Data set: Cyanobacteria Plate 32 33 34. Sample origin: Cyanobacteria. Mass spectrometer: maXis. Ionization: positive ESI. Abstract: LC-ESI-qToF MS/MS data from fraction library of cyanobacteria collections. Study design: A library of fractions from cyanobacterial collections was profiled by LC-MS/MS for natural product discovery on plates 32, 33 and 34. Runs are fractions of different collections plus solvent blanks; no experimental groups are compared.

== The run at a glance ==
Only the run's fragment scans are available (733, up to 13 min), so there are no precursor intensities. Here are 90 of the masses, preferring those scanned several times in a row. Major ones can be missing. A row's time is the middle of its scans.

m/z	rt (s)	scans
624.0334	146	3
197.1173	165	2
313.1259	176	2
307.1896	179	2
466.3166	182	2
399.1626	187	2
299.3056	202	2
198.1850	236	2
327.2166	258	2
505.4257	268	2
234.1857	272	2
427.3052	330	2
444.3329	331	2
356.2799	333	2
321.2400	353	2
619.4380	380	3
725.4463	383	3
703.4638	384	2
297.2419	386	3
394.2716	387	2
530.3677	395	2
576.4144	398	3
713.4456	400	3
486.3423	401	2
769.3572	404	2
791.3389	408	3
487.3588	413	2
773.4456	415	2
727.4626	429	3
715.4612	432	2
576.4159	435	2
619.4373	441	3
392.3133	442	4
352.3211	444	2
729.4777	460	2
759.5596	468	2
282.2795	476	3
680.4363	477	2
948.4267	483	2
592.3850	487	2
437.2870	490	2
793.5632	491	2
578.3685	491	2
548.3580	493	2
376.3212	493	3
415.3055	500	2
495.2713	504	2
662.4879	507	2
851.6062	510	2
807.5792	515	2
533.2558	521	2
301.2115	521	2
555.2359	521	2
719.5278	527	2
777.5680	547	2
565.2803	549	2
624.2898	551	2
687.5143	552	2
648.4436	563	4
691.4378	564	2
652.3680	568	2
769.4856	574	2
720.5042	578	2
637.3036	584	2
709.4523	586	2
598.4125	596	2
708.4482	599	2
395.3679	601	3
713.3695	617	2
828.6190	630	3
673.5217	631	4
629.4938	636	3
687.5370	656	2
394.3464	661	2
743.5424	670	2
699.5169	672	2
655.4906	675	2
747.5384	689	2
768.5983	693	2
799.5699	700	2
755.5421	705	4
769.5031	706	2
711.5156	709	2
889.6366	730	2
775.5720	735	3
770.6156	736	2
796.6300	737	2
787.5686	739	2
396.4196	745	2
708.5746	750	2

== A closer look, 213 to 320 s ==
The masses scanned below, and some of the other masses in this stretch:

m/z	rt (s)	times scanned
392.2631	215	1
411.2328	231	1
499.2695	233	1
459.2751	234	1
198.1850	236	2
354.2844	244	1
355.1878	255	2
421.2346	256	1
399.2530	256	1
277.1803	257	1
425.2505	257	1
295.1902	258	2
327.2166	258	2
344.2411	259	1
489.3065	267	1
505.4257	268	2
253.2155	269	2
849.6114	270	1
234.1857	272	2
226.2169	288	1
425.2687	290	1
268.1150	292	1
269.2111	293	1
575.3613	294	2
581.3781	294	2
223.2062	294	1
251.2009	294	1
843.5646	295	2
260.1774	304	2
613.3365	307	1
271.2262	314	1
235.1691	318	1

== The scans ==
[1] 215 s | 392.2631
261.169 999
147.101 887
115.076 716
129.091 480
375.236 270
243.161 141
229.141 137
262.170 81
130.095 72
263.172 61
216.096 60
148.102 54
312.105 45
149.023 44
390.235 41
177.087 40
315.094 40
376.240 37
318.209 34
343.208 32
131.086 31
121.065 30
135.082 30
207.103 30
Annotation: C19H38NO7+; most likely C19H34O7 as [M+NH4]+. No structure assigned.
Annotated peaks: 115.076 C6H11O2+; 129.091 C7H13O2+; 147.101 C7H15O3+; 149.023 C8H5O3+; 243.161 C16H21NO+•; 261.169 C13H25O5+; 375.236 C19H35O7+ loss of NH3

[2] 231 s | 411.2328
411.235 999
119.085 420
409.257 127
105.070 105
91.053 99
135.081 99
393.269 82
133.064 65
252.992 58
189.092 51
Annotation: Fragments with one fitting formula: 135.081 C9H11O+, 119.085 C9H11+, 105.070 C8H9+. No formula scored well. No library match.

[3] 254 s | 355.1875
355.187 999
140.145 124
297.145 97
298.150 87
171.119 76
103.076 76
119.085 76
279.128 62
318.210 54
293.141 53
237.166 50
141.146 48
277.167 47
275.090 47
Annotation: Best ion formula, uncertain: C20H28NaO4+. A better scan would help confirm this.

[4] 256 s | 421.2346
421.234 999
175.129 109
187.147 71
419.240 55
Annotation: Ion formula C25H34NaO4+; adduct and structure open. Another ion of the same compound would help confirm this.

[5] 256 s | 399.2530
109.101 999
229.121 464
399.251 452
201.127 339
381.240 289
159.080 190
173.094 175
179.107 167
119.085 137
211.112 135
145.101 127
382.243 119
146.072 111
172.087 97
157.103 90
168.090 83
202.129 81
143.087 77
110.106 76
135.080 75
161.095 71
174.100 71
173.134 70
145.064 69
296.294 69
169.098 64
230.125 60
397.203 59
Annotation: C25H35O4+; most likely C25H34O4 as [M+H]+. No structure assigned. Class: Prenol lipids.
Annotated peaks: 109.101 C8H13+; 119.085 C9H11+; 135.080 C9H11O+; 145.064 C10H9O+; 145.101 C11H13+; 146.072 C10H10O+•; 159.080 C11H11O+; 161.095 C11H13O+; 179.107 C11H15O2+; 201.127 C14H17O+; 211.112 C15H15O+; 229.121 C15H17O2+; 381.240 C25H33O3+ loss of H2O; 399.251 precursor
Structure candidates for C25H34O4 [M+H]+, most likely first: 0.23 Apo-12a(2)-fucoxanthinal, CC(C=O)=CC=CC=C(C)C=CC=C(C)C(=O)CC12OC1(C)CC(O)CC2(C)C; 0.18 CC(C=O)=CC=CC=C(C)C=CC=C(C)C(O)=CC(=O)C1(C)CC(O)CC1(C)C; 0.59 not listed

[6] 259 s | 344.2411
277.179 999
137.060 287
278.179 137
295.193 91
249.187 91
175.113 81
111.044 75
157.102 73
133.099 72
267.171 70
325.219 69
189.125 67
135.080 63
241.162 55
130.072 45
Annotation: Fragments with one fitting formula: 157.102 C12H13+. Candidate ion formulas, none certain: C18H34NO5+ 0.14. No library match.

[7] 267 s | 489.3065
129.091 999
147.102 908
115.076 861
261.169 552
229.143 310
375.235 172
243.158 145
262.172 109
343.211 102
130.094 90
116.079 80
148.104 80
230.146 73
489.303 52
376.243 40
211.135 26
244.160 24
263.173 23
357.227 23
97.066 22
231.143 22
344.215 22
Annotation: C25H45O9+; most likely C25H44O9 as [M+H]+. No structure assigned.
Annotated peaks: 115.076 C6H11O2+; 129.091 C7H13O2+; 147.102 C7H15O3+; 229.143 C12H21O4+; 243.158 C13H23O4+; 261.169 C13H25O5+; 343.211 C18H31O6+; 375.235 C19H35O7+; 489.303 precursor

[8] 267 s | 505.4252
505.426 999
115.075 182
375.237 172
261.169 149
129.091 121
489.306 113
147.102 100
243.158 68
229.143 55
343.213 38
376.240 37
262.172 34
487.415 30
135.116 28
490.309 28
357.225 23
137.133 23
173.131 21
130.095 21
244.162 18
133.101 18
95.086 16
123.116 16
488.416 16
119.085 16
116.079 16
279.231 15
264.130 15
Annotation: Best ion formula, uncertain: C32H57O4+. A better scan would help confirm this.
Annotated peaks: 95.086 C7H11+; 115.075 C6H11O2+; 119.085 C9H11+; 123.116 C9H15+; 129.091 C7H13O2+; 133.101 C10H13+; 135.116 C10H15+; 137.133 C10H17+; 147.102 C7H15O3+; 173.131 C13H17+; 229.143 C12H21O4+; 243.158 C13H23O4+; 279.231 C18H31O2+; 487.415 C32H55O3+ loss of H2O; 505.426 precursor

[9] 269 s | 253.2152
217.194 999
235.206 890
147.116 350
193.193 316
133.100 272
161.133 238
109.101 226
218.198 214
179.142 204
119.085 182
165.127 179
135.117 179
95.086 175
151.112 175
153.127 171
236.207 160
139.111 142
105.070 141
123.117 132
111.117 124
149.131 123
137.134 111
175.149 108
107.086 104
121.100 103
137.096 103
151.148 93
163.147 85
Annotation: C16H29O2+; most likely C16H28O2 as [M+H]+. No structure assigned.
Annotated peaks: 95.086 C7H11+; 105.070 C8H9+; 107.086 C8H11+; 109.101 C8H13+; 111.117 C8H15+; 119.085 C9H11+; 121.100 C9H13+; 123.117 C9H15+; 135.117 C10H15+; 137.096 C9H13O+; 139.111 C9H15O+; 149.131 C11H17+; 151.112 C10H15O+; 151.148 C11H19+; 153.127 C10H17O+; 165.127 C11H17O+ loss of C5H12O; 175.149 C13H19+; 179.142 C12H19O+ loss of C4H10O; 217.194 C16H25+ loss of 2 H2O; 235.206 C16H27O+ loss of H2O
Structure candidates for C16H28O2 [M+H]+, most likely first: 0.27 5-[(Z)-dodec-5-enyl]oxolan-2-one, CCCCCCC=CCCCCC1CCC(=O)O1; 0.04 6-[(Z)-undec-4-enyl]oxan-2-one, CCCCCCC=CCCCC1CCCC(=O)O1; 0.69 not listed

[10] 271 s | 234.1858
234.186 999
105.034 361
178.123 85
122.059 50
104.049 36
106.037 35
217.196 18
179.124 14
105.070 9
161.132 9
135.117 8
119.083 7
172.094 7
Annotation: Tentatively N,N-dibutylbenzamide, CCCCN(CCCC)C(=O)c1ccccc1 (C15H23NO, [M+H]+). Class: Benzene and substituted derivatives.
Annotated peaks: 104.049 C7H6N+; 105.034 C7H5O+; 178.123 C11H16NO+ loss of C4H8; 234.186 precursor
Structure candidates for C15H23NO [M+H]+, most likely first: 0.50 N,N-dibutylbenzamide, CCCCN(CCCC)C(=O)c1ccccc1; 0.50 not listed

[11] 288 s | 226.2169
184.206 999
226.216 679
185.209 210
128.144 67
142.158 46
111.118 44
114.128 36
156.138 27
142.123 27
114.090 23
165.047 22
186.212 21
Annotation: Ion formula C14H28NO+; adduct and structure open.
Annotated peaks: 111.118 C8H15+; 128.144 C8H18N+ loss of C6H10O; 184.206 C12H26N+ loss of C2H2O; 226.216 precursor

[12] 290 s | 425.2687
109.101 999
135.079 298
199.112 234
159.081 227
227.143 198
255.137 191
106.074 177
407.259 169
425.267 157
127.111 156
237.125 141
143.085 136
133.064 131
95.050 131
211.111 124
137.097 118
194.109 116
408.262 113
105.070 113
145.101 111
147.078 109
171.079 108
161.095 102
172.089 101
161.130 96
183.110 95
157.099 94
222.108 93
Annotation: C27H37O4+; most likely C27H36O4 as [M+H]+. No structure assigned. Class: Prenol lipids.
Annotated peaks: 105.070 C8H9+; 109.101 C8H13+; 127.111 C8H15O+; 133.064 C9H9O+; 135.079 C9H11O+; 137.097 C9H13O+; 143.085 C11H11+; 145.101 C11H13+; 159.081 C11H11O+; 172.089 C12H12O+•; 194.109 C15H14+•; 199.112 C14H15O+; 211.111 C15H15O+; 227.143 C16H19O+; 255.137 C17H19O2+; 407.259 C27H35O3+ loss of H2O; 425.267 precursor
Structure candidates for C27H36O4 [M+H]+, most likely first: 0.40 Apo-10a(2)-fucoxanthinal, CC(C=CC=O)=CC=CC=C(C)C=CC=C(C)C(=O)CC12OC1(C)CC(O)CC2(C)C; 0.05 CC(C=CC=O)=CC=CC=C(C)C=CC=C(C)C(=O)CC(=O)C1(C)CC(O)CC1(C)C (in silico); 0.55 not listed

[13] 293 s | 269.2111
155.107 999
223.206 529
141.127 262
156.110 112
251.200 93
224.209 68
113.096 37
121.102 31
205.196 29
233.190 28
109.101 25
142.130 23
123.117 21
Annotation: Ion formula C16H29O3+; adduct and structure open.
Annotated peaks: 141.127 C9H17O+; 155.107 C9H15O2+; 223.206 C15H27O+ loss of CH2O2; 251.200 C16H27O2+ loss of H2O

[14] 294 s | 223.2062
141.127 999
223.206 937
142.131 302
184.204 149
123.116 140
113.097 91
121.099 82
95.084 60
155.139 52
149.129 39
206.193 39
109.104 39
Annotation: C15H27O+; most likely C15H26O as [M+H]+. No structure assigned. A better scan would help confirm this.
Annotated peaks: 113.097 C7H13O+; 123.116 C9H15+; 141.127 C9H17O+ loss of C6H10; 223.206 precursor

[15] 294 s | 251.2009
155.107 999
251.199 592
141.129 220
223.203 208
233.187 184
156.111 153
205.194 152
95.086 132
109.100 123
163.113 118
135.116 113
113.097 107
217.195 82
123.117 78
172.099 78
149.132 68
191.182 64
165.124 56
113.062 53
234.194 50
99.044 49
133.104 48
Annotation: Ion formula C16H27O2+; adduct and structure open.
Annotated peaks: 95.086 C7H11+; 99.044 C5H7O2+; 109.100 C8H13+; 113.097 C7H13O+; 123.117 C9H15+; 135.116 C10H15+; 149.132 C11H17+; 155.107 C9H15O2+ loss of C7H12; 205.194 C15H25+ loss of CH2O2; 251.199 precursor
Structure candidates for C16H26O2 [M+H]+, most likely first: 0.22 Sclareolide, CC1(C)CCCC2(C)C1CCC1(C)OC(=O)CC12; 0.78 not listed

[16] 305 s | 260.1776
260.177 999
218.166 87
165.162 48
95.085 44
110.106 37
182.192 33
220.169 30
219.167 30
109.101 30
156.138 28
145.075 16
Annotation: Precursor loses C2H2O to 218.166. Fragments with one fitting formula: 109.101 C8H13+. No formula scored well. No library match.

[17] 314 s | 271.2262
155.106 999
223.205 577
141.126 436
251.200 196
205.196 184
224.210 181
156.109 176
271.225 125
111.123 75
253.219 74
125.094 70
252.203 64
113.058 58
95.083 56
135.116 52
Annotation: C16H31O3+; most likely C16H30O3 as [M+H]+. No structure assigned. A better scan would help confirm this.
Annotated peaks: 155.106 C9H15O2+; 205.196 C15H25+; 223.205 C15H27O+ loss of CH4O2; 271.225 precursor

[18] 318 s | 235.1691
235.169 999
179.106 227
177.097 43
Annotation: Tentatively 3,5-Ditert-butyl-4-hydroxybenzaldehyde, CC(C)(C)c1cc(C=O)cc(C(C)(C)C)c1O (C15H22O2, [M+H]+). A better scan would help confirm this.
Annotated peaks: 179.106 C11H15O2+ loss of C4H8; 235.169 precursor
Structure candidates for C15H22O2 [M+H]+, most likely first: 0.68 3,5-Ditert-butyl-4-hydroxybenzaldehyde, CC(C)(C)c1cc(C=O)cc(C(C)(C)C)c1O; 0.17 3,5-Di-tert-butylsalicylaldehyde, CC(C)(C)c1cc(C=O)c(O)c(C(C)(C)C)c1; 0.15 not listed

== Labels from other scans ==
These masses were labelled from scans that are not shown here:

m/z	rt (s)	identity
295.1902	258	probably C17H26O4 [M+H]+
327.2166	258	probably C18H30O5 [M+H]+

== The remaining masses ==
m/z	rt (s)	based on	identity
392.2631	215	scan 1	probably C19H34O7 [M+NH4]+
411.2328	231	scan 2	unassigned
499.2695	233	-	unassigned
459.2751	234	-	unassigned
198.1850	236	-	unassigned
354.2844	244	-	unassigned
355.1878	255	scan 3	tentatively C20H28NaO4+
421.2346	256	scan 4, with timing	probably [M+Na]+ of the molecule that gives 399.2530 (C25H34O4)
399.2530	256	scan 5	probably C25H34O4 [M+H]+
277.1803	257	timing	probably [M+H-H2O]+ of the molecule that gives 295.1902 (C17H26O4)
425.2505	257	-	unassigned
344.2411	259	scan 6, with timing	probably [M+NH4]+ of the molecule that gives 327.2166 (C18H30O5)
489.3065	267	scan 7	probably C25H44O9 [M+H]+
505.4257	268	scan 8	tentatively C32H57O4+
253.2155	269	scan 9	probably C16H28O2 [M+H]+
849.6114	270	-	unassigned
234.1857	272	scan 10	tentatively N,N-dibutylbenzamide, C15H23NO [M+H]+, usually a lab contaminant
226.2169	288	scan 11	C14H28NO+
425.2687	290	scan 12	probably C27H36O4 [M+H]+
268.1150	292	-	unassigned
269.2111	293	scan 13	C16H29O3+
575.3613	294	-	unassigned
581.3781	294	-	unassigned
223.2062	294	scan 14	probably C15H26O [M+H]+
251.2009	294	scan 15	C16H27O2+
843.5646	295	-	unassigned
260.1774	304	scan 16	unassigned
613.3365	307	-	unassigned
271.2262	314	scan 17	probably C16H30O3 [M+H]+
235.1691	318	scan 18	tentatively 3,5-Ditert-butyl-4-hydroxybenzaldehyde, C15H22O2 [M+H]+, usually a lab contaminant

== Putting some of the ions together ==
- At 256 s, 2 masses probably come from one molecule, C25H34O4: 399.2530 [M+H]+ and 421.2346 [M+Na]+.
- At 258 s, 2 masses probably come from one molecule, C17H26O4: 295.1902 [M+H]+ and 277.1803 [M+H-H2O]+.
- At 258 s, 2 masses probably come from one molecule, C18H30O5: 327.2166 [M+H]+ and 344.2411 [M+NH4]+.